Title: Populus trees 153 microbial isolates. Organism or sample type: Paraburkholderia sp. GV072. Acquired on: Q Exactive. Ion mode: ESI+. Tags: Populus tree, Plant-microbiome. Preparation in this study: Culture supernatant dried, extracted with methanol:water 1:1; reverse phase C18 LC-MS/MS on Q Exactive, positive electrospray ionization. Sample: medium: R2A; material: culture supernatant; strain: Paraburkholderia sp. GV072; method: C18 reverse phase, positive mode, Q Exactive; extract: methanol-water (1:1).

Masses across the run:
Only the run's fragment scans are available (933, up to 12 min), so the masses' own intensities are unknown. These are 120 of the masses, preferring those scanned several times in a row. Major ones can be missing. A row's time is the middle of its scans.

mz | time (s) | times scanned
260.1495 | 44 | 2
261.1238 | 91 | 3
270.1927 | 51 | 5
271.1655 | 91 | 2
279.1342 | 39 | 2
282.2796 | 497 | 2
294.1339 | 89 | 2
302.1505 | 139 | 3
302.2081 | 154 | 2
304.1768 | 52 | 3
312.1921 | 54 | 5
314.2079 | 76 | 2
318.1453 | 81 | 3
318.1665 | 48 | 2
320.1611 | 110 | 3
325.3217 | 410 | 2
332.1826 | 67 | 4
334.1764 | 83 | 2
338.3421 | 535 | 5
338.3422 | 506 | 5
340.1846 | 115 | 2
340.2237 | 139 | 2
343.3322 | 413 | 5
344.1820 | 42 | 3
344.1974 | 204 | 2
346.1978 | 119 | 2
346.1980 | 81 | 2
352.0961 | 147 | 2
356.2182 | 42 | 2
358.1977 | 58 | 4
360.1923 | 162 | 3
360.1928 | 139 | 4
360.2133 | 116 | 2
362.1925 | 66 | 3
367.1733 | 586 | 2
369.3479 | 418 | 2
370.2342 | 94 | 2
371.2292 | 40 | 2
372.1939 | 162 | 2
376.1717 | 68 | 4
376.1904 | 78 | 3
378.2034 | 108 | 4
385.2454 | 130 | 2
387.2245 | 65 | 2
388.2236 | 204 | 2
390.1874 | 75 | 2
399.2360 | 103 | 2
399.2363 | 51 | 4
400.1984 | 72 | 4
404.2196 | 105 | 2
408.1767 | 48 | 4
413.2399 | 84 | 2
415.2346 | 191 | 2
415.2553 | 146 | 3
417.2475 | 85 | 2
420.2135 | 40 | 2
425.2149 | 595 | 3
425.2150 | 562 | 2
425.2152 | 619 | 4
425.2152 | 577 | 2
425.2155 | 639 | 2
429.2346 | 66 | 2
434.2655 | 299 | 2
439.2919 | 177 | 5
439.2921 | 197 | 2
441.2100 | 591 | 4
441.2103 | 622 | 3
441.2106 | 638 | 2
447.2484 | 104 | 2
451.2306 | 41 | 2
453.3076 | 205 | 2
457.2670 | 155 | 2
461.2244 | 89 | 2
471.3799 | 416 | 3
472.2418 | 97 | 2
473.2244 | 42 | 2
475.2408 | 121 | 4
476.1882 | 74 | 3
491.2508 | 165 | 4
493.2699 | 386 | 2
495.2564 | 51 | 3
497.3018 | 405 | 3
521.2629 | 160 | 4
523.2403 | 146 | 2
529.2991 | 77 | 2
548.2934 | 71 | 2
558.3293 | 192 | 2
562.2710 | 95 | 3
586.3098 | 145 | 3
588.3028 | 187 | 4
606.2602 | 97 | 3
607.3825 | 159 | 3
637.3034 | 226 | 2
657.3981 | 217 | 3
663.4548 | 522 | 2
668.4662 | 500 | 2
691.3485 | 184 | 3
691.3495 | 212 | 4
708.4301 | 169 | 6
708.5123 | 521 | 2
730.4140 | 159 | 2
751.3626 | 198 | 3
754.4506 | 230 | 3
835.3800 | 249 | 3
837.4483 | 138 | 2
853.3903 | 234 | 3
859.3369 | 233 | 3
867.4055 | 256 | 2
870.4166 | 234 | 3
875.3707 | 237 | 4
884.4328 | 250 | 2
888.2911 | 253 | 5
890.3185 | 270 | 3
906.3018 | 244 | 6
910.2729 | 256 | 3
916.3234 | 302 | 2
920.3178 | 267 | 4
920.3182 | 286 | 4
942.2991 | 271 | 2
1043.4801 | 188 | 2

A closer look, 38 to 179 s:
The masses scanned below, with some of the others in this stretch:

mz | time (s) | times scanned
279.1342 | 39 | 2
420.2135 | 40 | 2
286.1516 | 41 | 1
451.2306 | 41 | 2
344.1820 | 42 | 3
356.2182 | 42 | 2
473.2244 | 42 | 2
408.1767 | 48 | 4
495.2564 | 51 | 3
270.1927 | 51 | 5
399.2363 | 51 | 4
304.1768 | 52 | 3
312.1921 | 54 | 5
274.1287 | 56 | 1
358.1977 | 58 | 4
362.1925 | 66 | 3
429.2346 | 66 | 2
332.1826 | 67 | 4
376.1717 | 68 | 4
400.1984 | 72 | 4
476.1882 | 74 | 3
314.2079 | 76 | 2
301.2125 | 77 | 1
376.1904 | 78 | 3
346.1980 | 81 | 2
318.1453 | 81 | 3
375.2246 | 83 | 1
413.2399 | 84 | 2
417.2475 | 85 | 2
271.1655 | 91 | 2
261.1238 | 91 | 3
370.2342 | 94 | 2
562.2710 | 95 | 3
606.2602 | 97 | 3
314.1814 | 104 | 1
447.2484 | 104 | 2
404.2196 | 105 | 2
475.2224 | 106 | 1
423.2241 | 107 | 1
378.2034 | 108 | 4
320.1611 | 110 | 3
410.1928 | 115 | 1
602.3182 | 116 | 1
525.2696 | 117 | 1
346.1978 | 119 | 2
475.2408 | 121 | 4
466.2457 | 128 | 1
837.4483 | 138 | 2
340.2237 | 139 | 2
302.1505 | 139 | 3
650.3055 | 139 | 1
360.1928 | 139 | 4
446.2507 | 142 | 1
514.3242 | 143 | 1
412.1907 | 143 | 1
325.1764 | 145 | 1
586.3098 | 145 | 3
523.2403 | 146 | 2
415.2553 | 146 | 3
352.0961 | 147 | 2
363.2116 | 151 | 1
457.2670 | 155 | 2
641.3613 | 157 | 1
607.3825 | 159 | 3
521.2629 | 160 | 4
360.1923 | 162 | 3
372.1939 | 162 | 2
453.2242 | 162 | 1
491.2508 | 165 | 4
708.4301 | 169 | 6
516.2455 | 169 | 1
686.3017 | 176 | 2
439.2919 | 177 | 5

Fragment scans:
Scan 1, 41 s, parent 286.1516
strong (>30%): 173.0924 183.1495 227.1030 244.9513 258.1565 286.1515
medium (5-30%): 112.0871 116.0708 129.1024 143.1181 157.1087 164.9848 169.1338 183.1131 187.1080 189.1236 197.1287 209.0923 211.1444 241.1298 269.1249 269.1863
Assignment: Ion formula probably C11H20N5O4+. May be an in-source fragment. Confidence 0.89.
Peaks: 112.0871 = C5H10N3+ | 116.0708 = C5H10NO2+ | 143.1181 = C7H15N2O+ | 157.1087 = C6H13N4O+ | 169.1338 = C9H17N2O+ | 173.0924 = C7H13N2O3+ | 183.1131 = C9H15N2O2+ | 183.1495 = C10H19N2O+ | 187.1080 = C8H15N2O3+ | 189.1236 = C8H17N2O3+ | 197.1287 = C10H17N2O2+ | 209.0923 = C10H13N2O3+ | 227.1030 = C10H15N2O4+ | 241.1298 = C10H17N4O3+ | 258.1565 = C10H20N5O3+ | 269.1249 = C11H17N4O4+ | 286.1515 = C11H20N5O4+ (precursor)

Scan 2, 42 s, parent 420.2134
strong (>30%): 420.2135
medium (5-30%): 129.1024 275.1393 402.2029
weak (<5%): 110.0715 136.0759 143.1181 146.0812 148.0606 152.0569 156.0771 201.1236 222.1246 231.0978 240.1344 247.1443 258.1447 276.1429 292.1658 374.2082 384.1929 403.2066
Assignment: Ion formula C21H30N3O6+; adduct and structure open. Confidence 0.98.
Peaks: 110.0715 = C5H8N3+ | 136.0759 = C8H10NO+ | 143.1181 = C7H15N2O+ | 146.0812 = C6H12NO3+ | 148.0606 = C5H10NO4+ | 156.0771 = C6H10N3O2+ | 201.1236 = C9H17N2O3+ | 222.1246 = C11H16N3O2+ | 231.0978 = C9H15N2O5+ | 240.1344 = C11H18N3O3+ | 247.1443 = C14H19N2O2+ | 258.1447 = C11H20N3O4+ | 275.1393 = C15H19N2O3+ | 292.1658 = C15H22N3O3+ | 374.2082 = C20H28N3O4+ | 384.1929 = C21H26N3O4+ | 402.2029 = C21H28N3O5+ | 420.2135 = C21H30N3O6+ (precursor)

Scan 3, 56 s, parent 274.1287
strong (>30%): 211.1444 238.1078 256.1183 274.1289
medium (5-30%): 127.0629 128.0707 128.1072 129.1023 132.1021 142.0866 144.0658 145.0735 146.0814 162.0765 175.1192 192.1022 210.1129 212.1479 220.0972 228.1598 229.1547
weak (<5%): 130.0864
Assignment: Ion C12H20NO6+, likely [M+H]+ of C12H19NO6; structure open. Confidence 0.87.
Peaks: 128.0707 = C6H10NO2+ | 128.1072 = C7H14NO+ | 130.0864 = C6H12NO2+ | 132.1021 = C6H14NO2+ | 142.0866 = C7H12NO2+ | 144.0658 = C6H10NO3+ | 146.0814 = C6H12NO3+ | 162.0765 = C6H12NO4+ | 192.1022 = C11H14NO2+ | 210.1129 = C11H16NO3+ | 220.0972 = C12H14NO3+ | 238.1078 = C12H16NO4+ | 256.1183 = C12H18NO5+ | 274.1289 = C12H20NO6+ (precursor)

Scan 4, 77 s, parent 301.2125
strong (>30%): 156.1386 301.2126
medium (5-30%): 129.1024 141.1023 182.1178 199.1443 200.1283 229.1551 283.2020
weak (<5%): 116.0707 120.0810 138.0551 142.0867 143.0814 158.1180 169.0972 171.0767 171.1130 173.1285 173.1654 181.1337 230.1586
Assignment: Ion C15H29N2O4+, likely [M+H]+ of C15H28N2O4; structure open. Confidence 0.86.
Peaks: 116.0707 = C5H10NO2+ | 138.0551 = C7H8NO2+ | 141.1023 = C7H13N2O+ | 142.0867 = C7H12NO2+ | 143.0814 = C6H11N2O2+ | 156.1386 = C9H18NO+ | 158.1180 = C8H16NO2+ | 169.0972 = C8H13N2O2+ | 171.0767 = C7H11N2O3+ | 171.1130 = C8H15N2O2+ | 173.1285 = C8H17N2O2+ | 173.1654 = C9H21N2O+ | 181.1337 = C10H17N2O+ | 182.1178 = C10H16NO2+ | 199.1443 = C10H19N2O2+ | 200.1283 = C10H18NO3+ | 229.1551 = C11H21N2O3+ | 283.2020 = C15H27N2O3+ | 301.2126 = C15H29N2O4+ (precursor)

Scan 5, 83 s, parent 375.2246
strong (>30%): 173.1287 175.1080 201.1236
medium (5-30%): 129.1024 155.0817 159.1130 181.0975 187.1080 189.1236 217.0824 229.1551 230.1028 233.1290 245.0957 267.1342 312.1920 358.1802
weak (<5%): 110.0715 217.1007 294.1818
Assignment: Ion C16H31N4O6+, likely [M+H]+ of C16H30N4O6; structure open. Confidence 0.94.
Peaks: 110.0715 = C5H8N3+ | 155.0817 = C7H11N2O2+ | 159.1130 = C7H15N2O2+ | 173.1287 = C8H17N2O2+ | 175.1080 = C7H15N2O3+ | 181.0975 = C9H13N2O2+ | 187.1080 = C8H15N2O3+ | 189.1236 = C8H17N2O3+ | 201.1236 = C9H17N2O3+ | 217.0824 = C8H13N2O5+ | 229.1551 = C11H21N2O3+ | 230.1028 = C10H16NO5+ | 233.1290 = C13H17N2O2+ | 267.1342 = C13H19N2O4+ | 294.1818 = C15H24N3O3+ | 312.1920 = C15H26N3O4+

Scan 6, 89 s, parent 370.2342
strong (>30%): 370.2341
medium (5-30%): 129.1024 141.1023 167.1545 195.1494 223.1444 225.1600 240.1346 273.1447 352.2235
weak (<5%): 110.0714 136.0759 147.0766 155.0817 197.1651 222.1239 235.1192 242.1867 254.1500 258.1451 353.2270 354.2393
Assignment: Ion formula probably C18H32N3O5+. Confidence 0.84.
Peaks: 110.0714 = C5H8N3+ | 136.0759 = C8H10NO+ | 141.1023 = C7H13N2O+ | 147.0766 = C5H11N2O3+ | 155.0817 = C7H11N2O2+ | 167.1545 = C10H19N2+ | 195.1494 = C11H19N2O+ | 197.1651 = C11H21N2O+ | 222.1239 = C11H16N3O2+ | 223.1444 = C12H19N2O2+ | 225.1600 = C12H21N2O2+ | 240.1346 = C11H18N3O3+ | 242.1867 = C12H24N3O2+ | 254.1500 = C12H20N3O3+ | 258.1451 = C11H20N3O4+ | 273.1447 = C12H21N2O5+ | 352.2235 = C18H30N3O4+ | 370.2341 = C18H32N3O5+ (precursor)

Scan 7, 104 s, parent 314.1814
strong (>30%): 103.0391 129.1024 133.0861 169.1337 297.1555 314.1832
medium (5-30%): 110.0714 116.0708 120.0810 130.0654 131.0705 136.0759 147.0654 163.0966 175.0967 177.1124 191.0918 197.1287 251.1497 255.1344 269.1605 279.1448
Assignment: Ion C12H28NO8+, likely [M+NH4]+ of C12H24O8; structure open. A better scan would help confirm this. Confidence 0.90.
Peaks: 103.0391 = C4H7O3+ | 131.0705 = C6H11O3+ | 133.0861 = C6H13O3+ | 147.0654 = C6H11O4+ | 163.0966 = C7H15O4+ | 177.1124 = C8H17O4+ | 251.1497 = C11H23O6+ | 269.1605 = C11H25O7+ | 279.1448 = C12H23O7+ | 297.1555 = C12H25O8+ | 314.1832 = C12H28NO8+ (precursor)

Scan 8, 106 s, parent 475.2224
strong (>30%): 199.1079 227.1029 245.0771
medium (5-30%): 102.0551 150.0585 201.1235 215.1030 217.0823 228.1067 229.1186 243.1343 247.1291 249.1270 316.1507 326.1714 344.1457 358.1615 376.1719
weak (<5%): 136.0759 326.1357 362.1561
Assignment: Ion C20H35N4O7S+, likely [M+H]+ of C20H34N4O7S; structure open. Confidence 0.96.
Peaks: 102.0551 = C4H8NO2+ | 136.0759 = C8H10NO+ | 150.0585 = C5H12NO2S+ | 199.1079 = C9H15N2O3+ | 201.1235 = C9H17N2O3+ | 215.1030 = C9H15N2O4+ | 217.0823 = C8H13N2O5+ | 227.1029 = C10H15N2O4+ | 229.1186 = C10H17N2O4+ | 243.1343 = C11H19N2O4+ | 245.0771 = C9H13N2O6+ | 247.1291 = C10H19N2O5+ | 316.1507 = C13H22N3O6+ | 326.1357 = C14H20N3O6+ | 326.1714 = C15H24N3O5+ | 344.1457 = C14H22N3O7+ | 358.1615 = C15H24N3O7+

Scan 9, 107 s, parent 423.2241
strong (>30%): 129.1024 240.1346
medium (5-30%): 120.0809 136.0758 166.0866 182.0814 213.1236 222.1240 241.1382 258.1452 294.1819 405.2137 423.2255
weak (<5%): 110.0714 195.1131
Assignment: Ion C20H31N4O6+, likely [M+H]+ of C20H30N4O6; structure open. Confidence 0.94.
Peaks: 110.0714 = C5H8N3+ | 136.0758 = C8H10NO+ | 166.0866 = C9H12NO2+ | 182.0814 = C9H12NO3+ | 195.1131 = C10H15N2O2+ | 213.1236 = C10H17N2O3+ | 222.1240 = C11H16N3O2+ | 240.1346 = C11H18N3O3+ | 258.1452 = C11H20N3O4+ | 294.1819 = C15H24N3O3+ | 405.2137 = C20H29N4O5+ | 423.2255 = C20H31N4O6+ (precursor)
Ranked candidates for C20H30N4O6 [M+H]+: Glu-Lys-Phe, NCCCCC(NC(=O)C(N)CCC(=O)O)C(=O)NC(Cc1ccccc1)C(=O)O (22%) | not listed (78%)

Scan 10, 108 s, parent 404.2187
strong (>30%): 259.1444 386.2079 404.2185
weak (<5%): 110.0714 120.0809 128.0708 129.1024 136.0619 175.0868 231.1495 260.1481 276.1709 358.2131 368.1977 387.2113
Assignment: Ion C21H30N3O5+, likely [M+H]+ of C21H29N3O5; structure open. Confidence 0.83.
Peaks: 110.0714 = C5H8N3+ | 128.0708 = C6H10NO2+ | 175.0868 = C10H11N2O+ | 231.1495 = C14H19N2O+ | 259.1444 = C15H19N2O2+ | 276.1709 = C15H22N3O2+ | 358.2131 = C20H28N3O3+ | 368.1977 = C21H26N3O3+ | 386.2079 = C21H28N3O4+ | 404.2185 = C21H30N3O5+ (precursor)

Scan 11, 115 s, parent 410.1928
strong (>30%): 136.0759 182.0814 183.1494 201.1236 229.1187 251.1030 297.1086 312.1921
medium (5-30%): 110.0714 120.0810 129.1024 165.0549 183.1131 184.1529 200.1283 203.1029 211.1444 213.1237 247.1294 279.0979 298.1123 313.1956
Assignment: Ion C19H28N3O7+, likely [M+H]+ of C19H27N3O7; structure open. Confidence 1.00.
Peaks: 110.0714 = C5H8N3+ | 136.0759 = C8H10NO+ | 165.0549 = C9H9O3+ | 182.0814 = C9H12NO3+ | 183.1131 = C9H15N2O2+ | 183.1494 = C10H19N2O+ | 200.1283 = C10H18NO3+ | 201.1236 = C9H17N2O3+ | 203.1029 = C8H15N2O4+ | 211.1444 = C11H19N2O2+ | 213.1237 = C10H17N2O3+ | 229.1187 = C10H17N2O4+ | 247.1294 = C10H19N2O5+ | 251.1030 = C12H15N2O4+ | 279.0979 = C13H15N2O5+ | 297.1086 = C13H17N2O6+ | 312.1921 = C15H26N3O4+
Ranked candidates for C19H27N3O7 [M+H]+: Leu-Asp-Tyr, CC(C)CC(N)C(=O)NC(CC(=O)O)C(=O)NC(Cc1ccc(O)cc1)C(=O)O (7%) | Ile-Asp-Tyr, CCC(C)C(N)C(=O)NC(CC(=O)O)C(=O)NC(Cc1ccc(O)cc1)C(=O)O (4%) | not listed (89%)

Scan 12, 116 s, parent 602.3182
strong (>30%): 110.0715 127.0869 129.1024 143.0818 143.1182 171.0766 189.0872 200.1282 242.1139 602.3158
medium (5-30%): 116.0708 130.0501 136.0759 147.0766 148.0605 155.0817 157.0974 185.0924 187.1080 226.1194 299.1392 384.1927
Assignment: Small ions: 171.0766 C7H11N2O3+, 157.0974 C7H13N2O2+, 155.0817 C7H11N2O2+, 148.0605 C5H10NO4+, 147.0766 C5H11N2O3+, 143.1182 C7H15N2O+, 143.0818 C6H11N2O2+, 136.0759 C8H10NO+, 130.0501 C5H8NO3+, 127.0869 C6H11N2O+, 116.0708 C5H10NO2+, 110.0715 C5H8N3+. No confident formula. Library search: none.

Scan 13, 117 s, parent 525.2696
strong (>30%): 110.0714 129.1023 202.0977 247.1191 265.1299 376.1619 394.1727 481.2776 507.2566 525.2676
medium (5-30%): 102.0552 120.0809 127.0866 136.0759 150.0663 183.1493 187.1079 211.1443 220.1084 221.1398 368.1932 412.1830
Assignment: Small ions: 136.0759 C8H10NO+, 127.0866 C6H11N2O+, 110.0714 C5H8N3+, 102.0552 C4H8NO2+. No confident formula. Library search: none.

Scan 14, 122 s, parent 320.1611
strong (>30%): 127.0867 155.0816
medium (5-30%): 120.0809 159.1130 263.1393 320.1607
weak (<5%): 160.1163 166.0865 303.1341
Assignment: Ion formula C16H22N3O4+; adduct and structure open. Confidence 1.00.
Peaks: 127.0867 = C6H11N2O+ | 155.0816 = C7H11N2O2+ | 159.1130 = C7H15N2O2+ | 166.0865 = C9H12NO2+ | 263.1393 = C14H19N2O3+ | 303.1341 = C16H19N2O4+ | 320.1607 = C16H22N3O4+ (precursor)

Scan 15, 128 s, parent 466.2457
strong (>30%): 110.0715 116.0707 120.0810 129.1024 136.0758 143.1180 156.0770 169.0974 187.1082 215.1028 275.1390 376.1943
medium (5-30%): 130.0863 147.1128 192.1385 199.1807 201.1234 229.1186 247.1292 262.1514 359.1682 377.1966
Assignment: Small ions: 169.0974 C8H13N2O2+, 156.0770 C6H10N3O2+, 147.1128 C6H15N2O2+, 143.1180 C7H15N2O+, 136.0758 C8H10NO+, 130.0863 C6H12NO2+, 116.0707 C5H10NO2+, 110.0715 C5H8N3+. No confident formula. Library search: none.

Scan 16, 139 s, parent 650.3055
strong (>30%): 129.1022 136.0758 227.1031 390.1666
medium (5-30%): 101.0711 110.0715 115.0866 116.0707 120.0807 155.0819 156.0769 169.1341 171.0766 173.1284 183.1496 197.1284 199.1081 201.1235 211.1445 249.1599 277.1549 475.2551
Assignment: Small ions: 173.1284 C8H17N2O2+, 171.0766 C7H11N2O3+, 169.1341 C9H17N2O+, 156.0769 C6H10N3O2+, 155.0819 C7H11N2O2+, 136.0758 C8H10NO+, 116.0707 C5H10NO2+, 115.0866 C5H11N2O+, 110.0715 C5H8N3+, 101.0711 C4H9N2O+. No confident formula. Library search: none.

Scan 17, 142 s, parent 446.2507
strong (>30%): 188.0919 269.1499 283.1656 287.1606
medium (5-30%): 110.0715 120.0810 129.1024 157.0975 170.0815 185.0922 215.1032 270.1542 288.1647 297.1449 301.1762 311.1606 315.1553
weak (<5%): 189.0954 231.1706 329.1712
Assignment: Ion C20H36N3O8+, likely [M+H]+ of C20H35N3O8; structure open. Confidence 0.96.
Peaks: 110.0715 = C5H8N3+ | 157.0975 = C7H13N2O2+ | 170.0815 = C8H12NO3+ | 185.0922 = C8H13N2O3+ | 188.0919 = C8H14NO4+ | 215.1032 = C9H15N2O4+ | 231.1706 = C11H23N2O3+ | 269.1499 = C13H21N2O4+ | 283.1656 = C14H23N2O4+ | 287.1606 = C13H23N2O5+ | 297.1449 = C14H21N2O5+ | 301.1762 = C14H25N2O5+ | 311.1606 = C15H23N2O5+ | 315.1553 = C14H23N2O6+ | 329.1712 = C15H25N2O6+

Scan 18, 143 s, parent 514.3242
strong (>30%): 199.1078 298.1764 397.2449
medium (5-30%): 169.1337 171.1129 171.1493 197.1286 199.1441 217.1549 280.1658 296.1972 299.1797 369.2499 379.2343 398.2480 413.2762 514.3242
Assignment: Ion C24H44N5O7+, likely [M+H]+ of C24H43N5O7; structure open. Confidence 1.00.
Peaks: 169.1337 = C9H17N2O+ | 171.1129 = C8H15N2O2+ | 171.1493 = C9H19N2O+ | 197.1286 = C10H17N2O2+ | 199.1078 = C9H15N2O3+ | 199.1441 = C10H19N2O2+ | 217.1549 = C10H21N2O3+ | 280.1658 = C14H22N3O3+ | 296.1972 = C15H26N3O3+ | 298.1764 = C14H24N3O4+ | 369.2499 = C18H33N4O4+ | 379.2343 = C19H31N4O4+ | 397.2449 = C19H33N4O5+ | 413.2762 = C20H37N4O5+ | 514.3242 = C24H44N5O7+ (precursor)
Ranked candidates for C24H43N5O7 [M+H]+: CC(C)C(NC(=O)C(NC(=O)C(NC(=O)C1CCCN1C(=O)C(N)C(C)O)C(C)C)C(C)C)C(=O)O (in silico) (11%) | not listed (89%)

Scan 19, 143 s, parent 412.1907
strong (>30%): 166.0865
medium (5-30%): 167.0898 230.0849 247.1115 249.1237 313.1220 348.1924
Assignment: Ion C19H30N3O5S+, likely [M+H]+ of C19H29N3O5S; structure open. Confidence 0.99.
Peaks: 166.0865 = C9H12NO2+ | 230.0849 = C10H16NO3S+ | 249.1237 = C13H17N2O3+ | 313.1220 = C14H21N2O4S+ | 348.1924 = C18H26N3O4+
Ranked candidates for C19H29N3O5S [M+H]+: CC(C)C(N)C(=O)NC(CCS(C)=O)C(=O)NC(Cc1ccccc1)C(=O)O (in silico) (10%) | not listed (90%)

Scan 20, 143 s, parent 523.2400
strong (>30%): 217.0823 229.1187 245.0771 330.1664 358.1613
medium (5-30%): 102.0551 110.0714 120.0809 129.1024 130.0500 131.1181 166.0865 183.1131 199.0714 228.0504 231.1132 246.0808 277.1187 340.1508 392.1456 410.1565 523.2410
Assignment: Ion C24H35N4O9+, likely [M+H]+ of C24H34N4O9; structure open. Confidence 1.00.
Peaks: 102.0551 = C4H8NO2+ | 110.0714 = C5H8N3+ | 130.0500 = C5H8NO3+ | 131.1181 = C6H15N2O+ | 166.0865 = C9H12NO2+ | 183.1131 = C9H15N2O2+ | 199.0714 = C8H11N2O4+ | 217.0823 = C8H13N2O5+ | 228.0504 = C9H10NO6+ | 229.1187 = C10H17N2O4+ | 231.1132 = C13H15N2O2+ | 245.0771 = C9H13N2O6+ | 277.1187 = C14H17N2O4+ | 330.1664 = C14H24N3O6+ | 340.1508 = C15H22N3O6+ | 358.1613 = C15H24N3O7+ | 392.1456 = C18H22N3O7+ | 410.1565 = C18H24N3O8+ | 523.2410 = C24H35N4O9+ (precursor)

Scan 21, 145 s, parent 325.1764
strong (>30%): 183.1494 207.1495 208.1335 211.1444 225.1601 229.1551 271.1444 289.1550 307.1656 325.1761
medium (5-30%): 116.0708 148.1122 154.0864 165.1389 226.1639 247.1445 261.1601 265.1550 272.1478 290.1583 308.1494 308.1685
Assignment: Ion formula probably C16H25N2O5+. Confidence 0.81.
Peaks: 116.0708 = C5H10NO2+ | 148.1122 = C10H14N+ | 154.0864 = C8H12NO2+ | 165.1389 = C10H17N2+ | 183.1494 = C10H19N2O+ | 207.1495 = C12H19N2O+ | 208.1335 = C12H18NO2+ | 211.1444 = C11H19N2O2+ | 225.1601 = C12H21N2O2+ | 229.1551 = C11H21N2O3+ | 247.1445 = C14H19N2O2+ | 261.1601 = C15H21N2O2+ | 265.1550 = C14H21N2O3+ | 271.1444 = C16H19N2O2+ | 289.1550 = C16H21N2O3+ | 307.1656 = C16H23N2O4+ | 308.1494 = C16H22NO5+ | 325.1761 = C16H25N2O5+ (precursor)

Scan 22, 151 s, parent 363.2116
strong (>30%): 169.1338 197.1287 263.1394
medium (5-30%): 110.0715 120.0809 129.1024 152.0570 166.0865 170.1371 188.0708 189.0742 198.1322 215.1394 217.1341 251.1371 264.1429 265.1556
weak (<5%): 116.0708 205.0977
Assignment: Small ions: 169.1338 C9H17N2O+, 166.0865 C9H12NO2+, 110.0715 C5H8N3+. No confident formula. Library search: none.

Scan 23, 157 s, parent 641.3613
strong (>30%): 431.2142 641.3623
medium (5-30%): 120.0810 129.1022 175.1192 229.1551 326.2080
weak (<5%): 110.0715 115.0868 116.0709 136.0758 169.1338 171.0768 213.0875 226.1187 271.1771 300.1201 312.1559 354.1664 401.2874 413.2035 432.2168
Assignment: Small ions: 171.0768 C7H11N2O3+, 169.1338 C9H17N2O+, 136.0758 C8H10NO+, 116.0709 C5H10NO2+, 115.0868 C5H11N2O+, 110.0715 C5H8N3+. No confident formula. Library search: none.

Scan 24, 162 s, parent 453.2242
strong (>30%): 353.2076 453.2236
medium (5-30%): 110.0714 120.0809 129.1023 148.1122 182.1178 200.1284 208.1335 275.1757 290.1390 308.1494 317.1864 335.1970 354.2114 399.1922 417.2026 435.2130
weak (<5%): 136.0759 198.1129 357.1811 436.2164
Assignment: Ion C22H33N2O8+, likely [M+H]+ of C22H32N2O8; structure open. Confidence 0.84.
Peaks: 136.0759 = C8H10NO+ | 148.1122 = C10H14N+ | 182.1178 = C10H16NO2+ | 198.1129 = C10H16NO3+ | 200.1284 = C10H18NO3+ | 208.1335 = C12H18NO2+ | 275.1757 = C16H23N2O2+ | 290.1390 = C16H20NO4+ | 308.1494 = C16H22NO5+ | 317.1864 = C18H25N2O3+ | 335.1970 = C18H27N2O4+ | 353.2076 = C18H29N2O5+ | 357.1811 = C20H25N2O4+ | 399.1922 = C22H27N2O5+ | 417.2026 = C22H29N2O6+ | 435.2130 = C22H31N2O7+ | 453.2236 = C22H33N2O8+ (precursor)

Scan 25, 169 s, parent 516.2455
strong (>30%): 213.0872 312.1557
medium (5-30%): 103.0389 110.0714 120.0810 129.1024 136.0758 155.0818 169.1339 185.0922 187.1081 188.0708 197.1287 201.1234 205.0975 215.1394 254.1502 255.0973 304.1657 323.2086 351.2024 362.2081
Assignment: Ion C25H34N5O7+, likely [M+H]+ of C25H33N5O7; structure open. Confidence 0.78.
Peaks: 103.0389 = C4H7O3+ | 110.0714 = C5H8N3+ | 136.0758 = C8H10NO+ | 155.0818 = C7H11N2O2+ | 169.1339 = C9H17N2O+ | 185.0922 = C8H13N2O3+ | 187.1081 = C8H15N2O3+ | 188.0708 = C11H10NO2+ | 197.1287 = C10H17N2O2+ | 201.1234 = C9H17N2O3+ | 205.0975 = C11H13N2O2+ | 213.0872 = C9H13N2O4+ | 215.1394 = C10H19N2O3+ | 254.1502 = C12H20N3O3+ | 255.0973 = C11H15N2O5+ | 304.1657 = C16H22N3O3+ | 312.1557 = C14H22N3O5+ | 323.2086 = C16H27N4O3+ | 351.2024 = C17H27N4O4+ | 362.2081 = C19H28N3O4+

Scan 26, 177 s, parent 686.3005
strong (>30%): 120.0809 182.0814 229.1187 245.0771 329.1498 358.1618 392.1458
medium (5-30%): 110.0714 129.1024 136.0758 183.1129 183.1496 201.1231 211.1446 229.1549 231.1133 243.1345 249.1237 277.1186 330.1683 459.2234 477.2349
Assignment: Small ions: 136.0758 C8H10NO+, 110.0714 C5H8N3+. No confident formula. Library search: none.

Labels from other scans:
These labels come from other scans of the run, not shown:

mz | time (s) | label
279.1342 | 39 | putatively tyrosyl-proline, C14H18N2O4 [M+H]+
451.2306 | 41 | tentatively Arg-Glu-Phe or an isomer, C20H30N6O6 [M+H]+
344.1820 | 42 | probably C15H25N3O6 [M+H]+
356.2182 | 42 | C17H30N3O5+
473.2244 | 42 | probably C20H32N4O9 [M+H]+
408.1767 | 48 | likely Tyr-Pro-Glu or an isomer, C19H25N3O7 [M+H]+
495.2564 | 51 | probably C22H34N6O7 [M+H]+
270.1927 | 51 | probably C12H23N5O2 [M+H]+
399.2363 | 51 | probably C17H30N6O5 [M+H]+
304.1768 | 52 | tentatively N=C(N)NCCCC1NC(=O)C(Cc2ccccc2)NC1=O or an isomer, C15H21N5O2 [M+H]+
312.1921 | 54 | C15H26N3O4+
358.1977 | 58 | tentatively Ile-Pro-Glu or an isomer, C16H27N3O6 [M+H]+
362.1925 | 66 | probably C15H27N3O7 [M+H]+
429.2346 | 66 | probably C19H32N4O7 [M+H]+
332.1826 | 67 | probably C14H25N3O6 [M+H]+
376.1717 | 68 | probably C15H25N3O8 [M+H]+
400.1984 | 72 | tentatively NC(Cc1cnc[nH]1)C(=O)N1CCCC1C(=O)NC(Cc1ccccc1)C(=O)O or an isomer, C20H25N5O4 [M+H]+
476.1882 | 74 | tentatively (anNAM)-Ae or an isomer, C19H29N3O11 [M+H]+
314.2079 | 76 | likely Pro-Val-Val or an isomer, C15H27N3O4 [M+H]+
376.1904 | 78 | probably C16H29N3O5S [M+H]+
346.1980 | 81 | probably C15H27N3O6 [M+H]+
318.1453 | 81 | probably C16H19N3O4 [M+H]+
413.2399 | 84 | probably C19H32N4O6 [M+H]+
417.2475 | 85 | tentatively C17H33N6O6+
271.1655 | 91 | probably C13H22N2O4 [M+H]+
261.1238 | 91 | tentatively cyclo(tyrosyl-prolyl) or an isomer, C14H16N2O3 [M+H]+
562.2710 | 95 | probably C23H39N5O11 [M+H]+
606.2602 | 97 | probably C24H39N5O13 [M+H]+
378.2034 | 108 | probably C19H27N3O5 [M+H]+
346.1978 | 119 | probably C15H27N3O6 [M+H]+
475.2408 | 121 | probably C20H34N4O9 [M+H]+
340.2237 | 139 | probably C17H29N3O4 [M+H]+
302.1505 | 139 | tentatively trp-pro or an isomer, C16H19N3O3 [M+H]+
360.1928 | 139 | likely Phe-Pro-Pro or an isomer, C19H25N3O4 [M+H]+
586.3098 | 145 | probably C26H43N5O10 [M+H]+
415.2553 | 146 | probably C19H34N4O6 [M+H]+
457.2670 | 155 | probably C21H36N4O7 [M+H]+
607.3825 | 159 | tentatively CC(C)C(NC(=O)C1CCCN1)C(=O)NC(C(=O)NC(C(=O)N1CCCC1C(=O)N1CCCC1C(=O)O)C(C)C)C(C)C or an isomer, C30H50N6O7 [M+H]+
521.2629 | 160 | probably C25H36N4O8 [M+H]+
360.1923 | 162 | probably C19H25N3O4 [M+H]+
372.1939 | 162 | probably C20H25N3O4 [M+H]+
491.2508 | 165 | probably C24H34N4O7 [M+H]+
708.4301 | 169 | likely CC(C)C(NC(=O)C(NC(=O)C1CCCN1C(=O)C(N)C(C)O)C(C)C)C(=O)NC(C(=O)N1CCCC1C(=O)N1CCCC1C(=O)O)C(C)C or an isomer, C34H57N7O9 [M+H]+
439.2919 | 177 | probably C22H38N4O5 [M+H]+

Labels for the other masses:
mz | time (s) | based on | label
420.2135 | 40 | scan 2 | C21H30N3O6+
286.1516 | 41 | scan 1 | tentatively C11H20N5O4+
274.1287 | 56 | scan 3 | probably C12H19NO6 [M+H]+
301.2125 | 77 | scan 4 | probably C15H28N2O4 [M+H]+
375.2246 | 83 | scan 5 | probably C16H30N4O6 [M+H]+
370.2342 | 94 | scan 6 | tentatively C18H32N3O5+
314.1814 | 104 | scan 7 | probably C12H24O8 [M+NH4]+
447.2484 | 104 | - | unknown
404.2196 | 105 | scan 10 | probably C21H29N3O5 [M+H]+
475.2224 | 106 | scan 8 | probably C20H34N4O7S [M+H]+
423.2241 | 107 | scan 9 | probably C20H30N4O6 [M+H]+
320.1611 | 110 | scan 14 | C16H22N3O4+
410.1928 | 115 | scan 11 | probably C19H27N3O7 [M+H]+
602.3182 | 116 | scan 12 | unknown
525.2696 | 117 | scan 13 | unknown
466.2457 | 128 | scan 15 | unknown
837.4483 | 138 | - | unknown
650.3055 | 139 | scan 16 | unknown
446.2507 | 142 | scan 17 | probably C20H35N3O8 [M+H]+
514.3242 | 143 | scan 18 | probably C24H43N5O7 [M+H]+
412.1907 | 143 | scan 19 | probably C19H29N3O5S [M+H]+
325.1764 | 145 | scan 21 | tentatively C16H25N2O5+
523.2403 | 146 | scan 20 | probably C24H34N4O9 [M+H]+
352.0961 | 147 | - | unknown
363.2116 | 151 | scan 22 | unknown
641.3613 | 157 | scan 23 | unknown
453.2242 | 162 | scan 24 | probably C22H32N2O8 [M+H]+
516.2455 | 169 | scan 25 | probably C25H33N5O7 [M+H]+
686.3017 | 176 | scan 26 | unknown